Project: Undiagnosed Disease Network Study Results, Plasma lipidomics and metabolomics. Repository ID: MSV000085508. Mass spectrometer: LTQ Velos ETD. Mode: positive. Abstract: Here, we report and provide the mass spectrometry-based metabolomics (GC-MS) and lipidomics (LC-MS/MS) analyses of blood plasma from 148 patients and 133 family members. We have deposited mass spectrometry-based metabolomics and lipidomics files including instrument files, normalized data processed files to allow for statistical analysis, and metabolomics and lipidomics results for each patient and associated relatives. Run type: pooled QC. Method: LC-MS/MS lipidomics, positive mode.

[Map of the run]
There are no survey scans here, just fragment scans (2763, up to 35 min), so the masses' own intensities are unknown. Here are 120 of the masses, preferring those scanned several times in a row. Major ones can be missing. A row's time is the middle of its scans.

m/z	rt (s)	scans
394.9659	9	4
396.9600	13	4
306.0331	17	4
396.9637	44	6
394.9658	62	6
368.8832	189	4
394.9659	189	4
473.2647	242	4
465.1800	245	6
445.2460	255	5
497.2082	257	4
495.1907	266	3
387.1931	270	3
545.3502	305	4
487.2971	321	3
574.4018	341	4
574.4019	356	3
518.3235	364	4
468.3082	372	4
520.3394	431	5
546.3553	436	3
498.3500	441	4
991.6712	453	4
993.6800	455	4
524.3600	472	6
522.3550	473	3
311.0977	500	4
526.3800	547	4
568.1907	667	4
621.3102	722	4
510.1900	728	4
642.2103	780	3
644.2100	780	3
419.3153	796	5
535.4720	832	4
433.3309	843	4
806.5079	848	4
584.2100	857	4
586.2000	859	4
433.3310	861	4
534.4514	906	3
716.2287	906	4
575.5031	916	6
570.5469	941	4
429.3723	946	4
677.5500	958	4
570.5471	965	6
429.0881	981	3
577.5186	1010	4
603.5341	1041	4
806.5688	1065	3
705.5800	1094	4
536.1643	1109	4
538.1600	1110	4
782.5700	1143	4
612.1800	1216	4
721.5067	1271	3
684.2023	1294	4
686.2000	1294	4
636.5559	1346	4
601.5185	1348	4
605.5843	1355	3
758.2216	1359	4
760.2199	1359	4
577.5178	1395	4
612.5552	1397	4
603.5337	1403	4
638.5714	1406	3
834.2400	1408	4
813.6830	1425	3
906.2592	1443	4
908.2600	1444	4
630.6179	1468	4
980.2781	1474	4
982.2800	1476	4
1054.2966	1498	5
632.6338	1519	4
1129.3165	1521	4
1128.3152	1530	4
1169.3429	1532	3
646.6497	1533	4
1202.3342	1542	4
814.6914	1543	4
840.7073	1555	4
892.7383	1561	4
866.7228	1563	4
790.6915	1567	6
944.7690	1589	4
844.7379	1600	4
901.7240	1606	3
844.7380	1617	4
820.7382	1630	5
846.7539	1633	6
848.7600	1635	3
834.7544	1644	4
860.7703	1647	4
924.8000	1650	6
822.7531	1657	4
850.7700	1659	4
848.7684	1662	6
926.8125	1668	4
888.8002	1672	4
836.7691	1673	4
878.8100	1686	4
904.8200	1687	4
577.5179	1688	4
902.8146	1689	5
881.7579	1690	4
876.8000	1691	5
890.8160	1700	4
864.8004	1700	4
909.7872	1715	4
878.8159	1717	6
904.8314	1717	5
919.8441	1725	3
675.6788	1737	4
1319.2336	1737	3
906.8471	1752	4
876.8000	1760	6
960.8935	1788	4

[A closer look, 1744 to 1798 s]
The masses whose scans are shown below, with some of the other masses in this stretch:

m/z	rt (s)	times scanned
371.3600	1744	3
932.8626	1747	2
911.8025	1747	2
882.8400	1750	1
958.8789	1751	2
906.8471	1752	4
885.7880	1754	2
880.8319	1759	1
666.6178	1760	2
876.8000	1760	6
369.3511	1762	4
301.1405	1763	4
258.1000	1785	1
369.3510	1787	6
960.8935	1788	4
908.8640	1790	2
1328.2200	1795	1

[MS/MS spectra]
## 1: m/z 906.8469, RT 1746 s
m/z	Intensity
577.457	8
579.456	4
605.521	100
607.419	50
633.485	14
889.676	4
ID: Ion formula C57H112NO6+; adduct and structure open. A better scan would help confirm this. Much of the strong signal is not assigned to this ion.

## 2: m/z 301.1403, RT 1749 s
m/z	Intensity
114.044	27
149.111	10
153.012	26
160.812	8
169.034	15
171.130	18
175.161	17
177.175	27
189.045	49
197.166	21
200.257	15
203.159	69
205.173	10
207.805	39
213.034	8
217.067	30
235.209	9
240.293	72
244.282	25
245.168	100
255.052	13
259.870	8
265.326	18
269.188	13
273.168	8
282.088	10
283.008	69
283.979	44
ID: Ion formula probably C16H22NaO4+. A better scan would help confirm this. Much of the strong signal is not assigned to this ion.

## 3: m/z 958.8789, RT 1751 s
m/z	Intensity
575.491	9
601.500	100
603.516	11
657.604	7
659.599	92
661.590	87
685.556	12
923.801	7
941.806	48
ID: Ion formula C61H116NO6+; adduct and structure open. Much of the strong signal is not assigned to this ion.

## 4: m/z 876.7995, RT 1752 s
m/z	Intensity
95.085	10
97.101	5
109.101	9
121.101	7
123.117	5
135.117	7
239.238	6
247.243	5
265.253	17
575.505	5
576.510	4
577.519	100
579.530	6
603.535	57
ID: Level 3: TG 52:2 | C55H102O6 | [M+NH4]+.
Peaks:
- 95.085 = C7H11+
- 97.101 = C7H13+
- 109.101 = C8H13+
- 121.101 = C9H13+
- 123.117 = C9H15+
- 135.117 = C10H15+
- 239.238 = C16H31O+
- 247.243 = C18H31+
- 265.253 = C18H33O+
- 575.505 = C37H67O4+
- 577.519 = C37H69O4+
- 603.535 = C39H71O4+

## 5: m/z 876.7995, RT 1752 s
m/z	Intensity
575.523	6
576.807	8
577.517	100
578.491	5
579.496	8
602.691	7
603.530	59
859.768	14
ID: C55H106NO6+; most likely C55H102O6 as [M+NH4]+. No structure assigned. Confidence 0.95. Class: Glycerolipids.
Peaks:
- 575.523 = C34H71O6+
- 577.517 = C37H69O4+
- 579.496 = C36H67O5+

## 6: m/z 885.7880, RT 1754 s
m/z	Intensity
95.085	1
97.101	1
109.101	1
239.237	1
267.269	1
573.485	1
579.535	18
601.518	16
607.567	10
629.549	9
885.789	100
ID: C55H106NaO6+; most likely C55H106O6 as [M+Na]+. No structure assigned. Confidence 0.97. Class: Glycerolipids.
Peaks:
- 95.085 = C7H11+
- 97.101 = C7H13+
- 109.101 = C8H13+
- 239.237 = C16H31O+
- 267.269 = C18H35O+
- 573.485 = C35H66NaO4+
- 579.535 = C37H71O4+
- 601.518 = C37H70NaO4+
- 629.549 = C39H74NaO4+
- 885.789 = C55H106NaO6+ precursor

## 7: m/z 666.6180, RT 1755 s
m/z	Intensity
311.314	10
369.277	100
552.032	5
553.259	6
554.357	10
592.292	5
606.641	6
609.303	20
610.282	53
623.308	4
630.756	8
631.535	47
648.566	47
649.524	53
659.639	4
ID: Ion formula probably C45H80NO2+. A better scan would help confirm this. Much of the strong signal is not assigned to this ion.

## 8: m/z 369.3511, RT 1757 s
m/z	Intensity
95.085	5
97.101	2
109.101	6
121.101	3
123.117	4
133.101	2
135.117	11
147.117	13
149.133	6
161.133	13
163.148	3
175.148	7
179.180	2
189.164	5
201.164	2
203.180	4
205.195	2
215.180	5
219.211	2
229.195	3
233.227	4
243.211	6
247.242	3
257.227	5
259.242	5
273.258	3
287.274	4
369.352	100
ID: Ion formula C27H45+; adduct and structure open. Confidence 1.00. Class: Steroids and steroid derivatives.
Peaks:
- 95.085 = C7H11+
- 97.101 = C7H13+
- 109.101 = C8H13+
- 121.101 = C9H13+
- 123.117 = C9H15+
- 133.101 = C10H13+
- 135.117 = C10H15+
- 147.117 = C11H15+
- 149.133 = C11H17+
- 161.133 = C12H17+
- 163.148 = C12H19+
- 175.148 = C13H19+ loss of C14H26
- 179.180 = C13H23+ loss of C14H22
- 189.164 = C14H21+ loss of C13H24
- 201.164 = C15H21+ loss of C12H24
- 203.180 = C15H23+ loss of C12H22
- 205.195 = C15H25+ loss of C12H20
- 215.180 = C16H23+ loss of C11H22
- 219.211 = C16H27+ loss of C11H18
- 229.195 = C17H25+ loss of C10H20
- 233.227 = C17H29+ loss of C10H16
- 243.211 = C18H27+ loss of C9H18
- 247.242 = C18H31+ loss of C9H14
- 257.227 = C19H29+ loss of C8H16
- 259.242 = C19H31+ loss of C8H14
- 273.258 = C20H33+ loss of C7H12
- 287.274 = C21H35+ loss of C6H10
- 369.352 = C27H45+ precursor

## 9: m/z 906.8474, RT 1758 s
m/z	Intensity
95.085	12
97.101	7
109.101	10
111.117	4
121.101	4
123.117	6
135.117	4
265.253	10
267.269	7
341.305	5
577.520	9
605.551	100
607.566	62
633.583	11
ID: [M+NH4]+ of TG 54:1, C57H108O6 (rule-based lipid annotation).
Peaks:
- 95.085 = C7H11+
- 97.101 = C7H13+
- 109.101 = C8H13+
- 111.117 = C8H15+
- 121.101 = C9H13+
- 123.117 = C9H15+
- 135.117 = C10H15+
- 265.253 = C18H33O+
- 267.269 = C18H35O+
- 341.305 = C21H41O3+
- 577.520 = C37H69O4+
- 605.551 = C39H73O4+
- 607.566 = C39H75O4+
- 633.583 = C41H77O4+

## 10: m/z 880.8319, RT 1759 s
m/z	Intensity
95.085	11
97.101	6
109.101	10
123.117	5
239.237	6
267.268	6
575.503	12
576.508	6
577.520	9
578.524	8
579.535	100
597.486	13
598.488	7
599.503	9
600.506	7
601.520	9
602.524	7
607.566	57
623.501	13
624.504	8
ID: Comes out with scan 6, and the two masses fit one molecule, C55H106O6, as [M+Na]+ there and [M+NH4]+ here. Lipid: TG 52:0 (C55H106O6, [M+NH4]+).
Peaks:
- 95.085 = C7H11+
- 97.101 = C7H13+
- 109.101 = C8H13+
- 123.117 = C9H15+
- 239.237 = C16H31O+
- 267.268 = C18H35O+
- 579.535 = C37H71O4+
- 607.566 = C39H75O4+

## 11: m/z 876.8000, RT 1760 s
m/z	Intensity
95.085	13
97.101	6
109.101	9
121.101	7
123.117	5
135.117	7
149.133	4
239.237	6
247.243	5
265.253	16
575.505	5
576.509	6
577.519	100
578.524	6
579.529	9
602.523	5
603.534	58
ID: triacylglycerol; TG 52:2; C55H102O6; [M+NH4]+.
Peaks:
- 95.085 = C7H11+
- 97.101 = C7H13+
- 109.101 = C8H13+
- 121.101 = C9H13+
- 123.117 = C9H15+
- 135.117 = C10H15+
- 149.133 = C11H17+
- 239.237 = C16H31O+
- 247.243 = C18H31+
- 265.253 = C18H33O+
- 575.505 = C37H67O4+
- 577.519 = C37H69O4+
- 603.534 = C39H71O4+

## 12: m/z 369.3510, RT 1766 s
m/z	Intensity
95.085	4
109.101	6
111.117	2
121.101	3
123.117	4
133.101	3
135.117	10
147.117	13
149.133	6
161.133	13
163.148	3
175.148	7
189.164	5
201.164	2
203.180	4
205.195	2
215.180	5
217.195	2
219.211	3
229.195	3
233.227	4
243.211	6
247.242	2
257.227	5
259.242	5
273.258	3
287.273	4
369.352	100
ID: Ion formula C27H45+; adduct and structure open. Confidence 1.00. Class: Steroids and steroid derivatives.
Peaks:
- 95.085 = C7H11+
- 109.101 = C8H13+
- 111.117 = C8H15+
- 121.101 = C9H13+
- 123.117 = C9H15+
- 133.101 = C10H13+
- 135.117 = C10H15+
- 147.117 = C11H15+
- 149.133 = C11H17+
- 161.133 = C12H17+
- 163.148 = C12H19+
- 175.148 = C13H19+ loss of C14H26
- 189.164 = C14H21+ loss of C13H24
- 201.164 = C15H21+ loss of C12H24
- 203.180 = C15H23+ loss of C12H22
- 205.195 = C15H25+ loss of C12H20
- 215.180 = C16H23+ loss of C11H22
- 217.195 = C16H25+ loss of C11H20
- 219.211 = C16H27+ loss of C11H18
- 229.195 = C17H25+ loss of C10H20
- 233.227 = C17H29+ loss of C10H16
- 243.211 = C18H27+ loss of C9H18
- 247.242 = C18H31+ loss of C9H14
- 257.227 = C19H29+ loss of C8H16
- 259.242 = C19H31+ loss of C8H14
- 273.258 = C20H33+ loss of C7H12
- 287.273 = C21H35+ loss of C6H10
- 369.352 = C27H45+ precursor

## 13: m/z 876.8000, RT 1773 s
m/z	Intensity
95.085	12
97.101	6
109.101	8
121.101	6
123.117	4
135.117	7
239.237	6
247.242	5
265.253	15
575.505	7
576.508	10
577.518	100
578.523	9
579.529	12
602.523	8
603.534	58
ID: Level 3: TG 52:2 | C55H102O6 | [M+NH4]+.
Peaks:
- 95.085 = C7H11+
- 97.101 = C7H13+
- 109.101 = C8H13+
- 121.101 = C9H13+
- 123.117 = C9H15+
- 135.117 = C10H15+
- 239.237 = C16H31O+
- 247.242 = C18H31+
- 265.253 = C18H33O+
- 575.505 = C37H67O4+
- 577.518 = C37H69O4+
- 603.534 = C39H71O4+

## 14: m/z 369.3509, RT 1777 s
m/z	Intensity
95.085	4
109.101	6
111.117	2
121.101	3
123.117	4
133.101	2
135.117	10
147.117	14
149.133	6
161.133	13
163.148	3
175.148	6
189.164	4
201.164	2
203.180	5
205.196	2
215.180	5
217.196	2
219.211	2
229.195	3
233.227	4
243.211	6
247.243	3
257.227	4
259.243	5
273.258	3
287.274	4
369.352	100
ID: Ion formula C27H45+; adduct and structure open. Confidence 1.00. Class: Steroids and steroid derivatives.
Peaks:
- 95.085 = C7H11+
- 109.101 = C8H13+
- 111.117 = C8H15+
- 121.101 = C9H13+
- 123.117 = C9H15+
- 133.101 = C10H13+
- 135.117 = C10H15+
- 147.117 = C11H15+
- 149.133 = C11H17+
- 161.133 = C12H17+
- 163.148 = C12H19+
- 175.148 = C13H19+ loss of C14H26
- 189.164 = C14H21+ loss of C13H24
- 201.164 = C15H21+ loss of C12H24
- 203.180 = C15H23+ loss of C12H22
- 205.196 = C15H25+ loss of C12H20
- 215.180 = C16H23+ loss of C11H22
- 217.196 = C16H25+ loss of C11H20
- 219.211 = C16H27+ loss of C11H18
- 229.195 = C17H25+ loss of C10H20
- 233.227 = C17H29+ loss of C10H16
- 243.211 = C18H27+ loss of C9H18
- 247.243 = C18H31+ loss of C9H14
- 257.227 = C19H29+ loss of C8H16
- 259.243 = C19H31+ loss of C8H14
- 273.258 = C20H33+ loss of C7H12
- 287.274 = C21H35+ loss of C6H10
- 369.352 = C27H45+ precursor

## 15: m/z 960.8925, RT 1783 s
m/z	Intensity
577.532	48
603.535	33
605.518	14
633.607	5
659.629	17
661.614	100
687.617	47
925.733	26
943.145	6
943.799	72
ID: Ion formula C61H118NO6+; adduct and structure open. Confidence 1.00. Class: Glycerolipids.
Peaks:
- 603.535 = C39H71O4+
- 661.614 = C43H81O4+
- 687.617 = C44H81NO4+•

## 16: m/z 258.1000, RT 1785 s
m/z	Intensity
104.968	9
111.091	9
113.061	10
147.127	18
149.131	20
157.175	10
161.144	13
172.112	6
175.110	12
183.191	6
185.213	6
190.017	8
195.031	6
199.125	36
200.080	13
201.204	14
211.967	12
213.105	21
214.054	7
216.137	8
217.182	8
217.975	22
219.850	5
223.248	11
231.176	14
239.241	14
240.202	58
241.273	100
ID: Low-mass fragments fit 111.091 C6H11N2+.

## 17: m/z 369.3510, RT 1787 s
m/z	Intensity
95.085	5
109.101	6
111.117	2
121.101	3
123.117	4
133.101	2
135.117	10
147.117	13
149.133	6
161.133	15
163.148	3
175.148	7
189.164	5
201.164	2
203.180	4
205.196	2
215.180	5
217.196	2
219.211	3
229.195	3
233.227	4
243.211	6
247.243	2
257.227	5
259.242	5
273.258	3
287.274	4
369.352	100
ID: Ion formula C27H45+; adduct and structure open. Confidence 1.00. Class: Steroids and steroid derivatives.
Peaks:
- 95.085 = C7H11+
- 109.101 = C8H13+
- 111.117 = C8H15+
- 121.101 = C9H13+
- 123.117 = C9H15+
- 133.101 = C10H13+
- 135.117 = C10H15+
- 147.117 = C11H15+
- 149.133 = C11H17+
- 161.133 = C12H17+
- 163.148 = C12H19+
- 175.148 = C13H19+ loss of C14H26
- 189.164 = C14H21+ loss of C13H24
- 201.164 = C15H21+ loss of C12H24
- 203.180 = C15H23+ loss of C12H22
- 205.196 = C15H25+ loss of C12H20
- 215.180 = C16H23+ loss of C11H22
- 217.196 = C16H25+ loss of C11H20
- 219.211 = C16H27+ loss of C11H18
- 229.195 = C17H25+ loss of C10H20
- 233.227 = C17H29+ loss of C10H16
- 243.211 = C18H27+ loss of C9H18
- 247.243 = C18H31+ loss of C9H14
- 257.227 = C19H29+ loss of C8H16
- 259.242 = C19H31+ loss of C8H14
- 273.258 = C20H33+ loss of C7H12
- 287.274 = C21H35+ loss of C6H10
- 369.352 = C27H45+ precursor

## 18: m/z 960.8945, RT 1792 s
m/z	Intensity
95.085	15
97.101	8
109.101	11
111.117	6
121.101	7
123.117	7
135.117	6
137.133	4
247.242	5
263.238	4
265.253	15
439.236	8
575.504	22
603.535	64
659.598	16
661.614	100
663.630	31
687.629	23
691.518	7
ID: [M+NH4]+ of TG 58:2, C61H114O6 (rule-based lipid annotation). Sum composition; the individual chains are not resolved.
Peaks:
- 95.085 = C7H11+
- 97.101 = C7H13+
- 109.101 = C8H13+
- 111.117 = C8H15+
- 121.101 = C9H13+
- 123.117 = C9H15+
- 135.117 = C10H15+
- 137.133 = C10H17+
- 247.242 = C18H31+
- 263.238 = C18H31O+
- 265.253 = C18H33O+
- 575.504 = C37H67O4+
- 603.535 = C39H71O4+
- 659.598 = C43H79O4+
- 661.614 = C43H81O4+
- 663.630 = C43H83O4+
- 687.629 = C45H83O4+

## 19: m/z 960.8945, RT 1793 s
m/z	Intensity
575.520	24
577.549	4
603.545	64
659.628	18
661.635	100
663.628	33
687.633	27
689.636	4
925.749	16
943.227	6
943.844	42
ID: Ion formula C61H118NO6+; adduct and structure open. Confidence 0.98. Class: Glycerolipids.
Peaks:
- 663.628 = C43H83O4+

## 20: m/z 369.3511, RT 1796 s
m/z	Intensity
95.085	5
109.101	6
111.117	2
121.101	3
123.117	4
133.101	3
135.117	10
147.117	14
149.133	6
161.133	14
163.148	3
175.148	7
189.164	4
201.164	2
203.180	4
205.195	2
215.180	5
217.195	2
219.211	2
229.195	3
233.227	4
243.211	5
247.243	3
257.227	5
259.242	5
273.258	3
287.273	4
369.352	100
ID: Ion formula C27H45+; adduct and structure open. Confidence 1.00. Class: Steroids and steroid derivatives.
Peaks:
- 95.085 = C7H11+
- 109.101 = C8H13+
- 111.117 = C8H15+
- 121.101 = C9H13+
- 123.117 = C9H15+
- 133.101 = C10H13+
- 135.117 = C10H15+
- 147.117 = C11H15+
- 149.133 = C11H17+
- 161.133 = C12H17+
- 163.148 = C12H19+
- 175.148 = C13H19+ loss of C14H26
- 189.164 = C14H21+ loss of C13H24
- 201.164 = C15H21+ loss of C12H24
- 203.180 = C15H23+ loss of C12H22
- 205.195 = C15H25+ loss of C12H20
- 215.180 = C16H23+ loss of C11H22
- 217.195 = C16H25+ loss of C11H20
- 219.211 = C16H27+ loss of C11H18
- 229.195 = C17H25+ loss of C10H20
- 233.227 = C17H29+ loss of C10H16
- 243.211 = C18H27+ loss of C9H18
- 247.243 = C18H31+ loss of C9H14
- 257.227 = C19H29+ loss of C8H16
- 259.242 = C19H31+ loss of C8H14
- 273.258 = C20H33+ loss of C7H12
- 287.273 = C21H35+ loss of C6H10
- 369.352 = C27H45+ precursor

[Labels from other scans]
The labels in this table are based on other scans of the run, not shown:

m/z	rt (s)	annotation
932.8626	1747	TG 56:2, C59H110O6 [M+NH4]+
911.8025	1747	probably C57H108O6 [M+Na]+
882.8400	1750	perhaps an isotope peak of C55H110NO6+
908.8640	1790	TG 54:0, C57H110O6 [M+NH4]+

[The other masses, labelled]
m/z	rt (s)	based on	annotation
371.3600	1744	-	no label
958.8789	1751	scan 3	probably C61H116NO6+ (the spectrum may be mixed)
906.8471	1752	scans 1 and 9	TG 54:1, C57H108O6 [M+NH4]+
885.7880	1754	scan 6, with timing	probably [M+Na]+ of the molecule that gives 880.8319 (TG 52:0)
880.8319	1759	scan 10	TG 52:0, C55H106O6 [M+NH4]+
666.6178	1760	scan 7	tentatively C45H80NO2+ (the spectrum may be mixed)
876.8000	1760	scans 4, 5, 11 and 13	TG 52:2, C55H102O6 [M+NH4]+
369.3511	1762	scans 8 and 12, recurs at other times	C27H45+ (perhaps background, or a peak's tail)
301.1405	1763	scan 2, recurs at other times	tentatively C16H22NaO4+ (the spectrum may be mixed) (perhaps background, or a peak's tail)
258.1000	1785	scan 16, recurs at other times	no label (perhaps background, or a peak's tail)
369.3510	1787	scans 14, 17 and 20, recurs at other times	C27H45+ (perhaps background, or a peak's tail)
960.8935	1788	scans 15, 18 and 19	TG 58:2, C61H114O6 [M+NH4]+
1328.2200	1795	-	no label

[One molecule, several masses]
- At 1759 s, 2 masses probably come from one molecule, TG 52:0 (C55H106O6): 880.8319 [M+NH4]+ and 885.7880 [M+Na]+.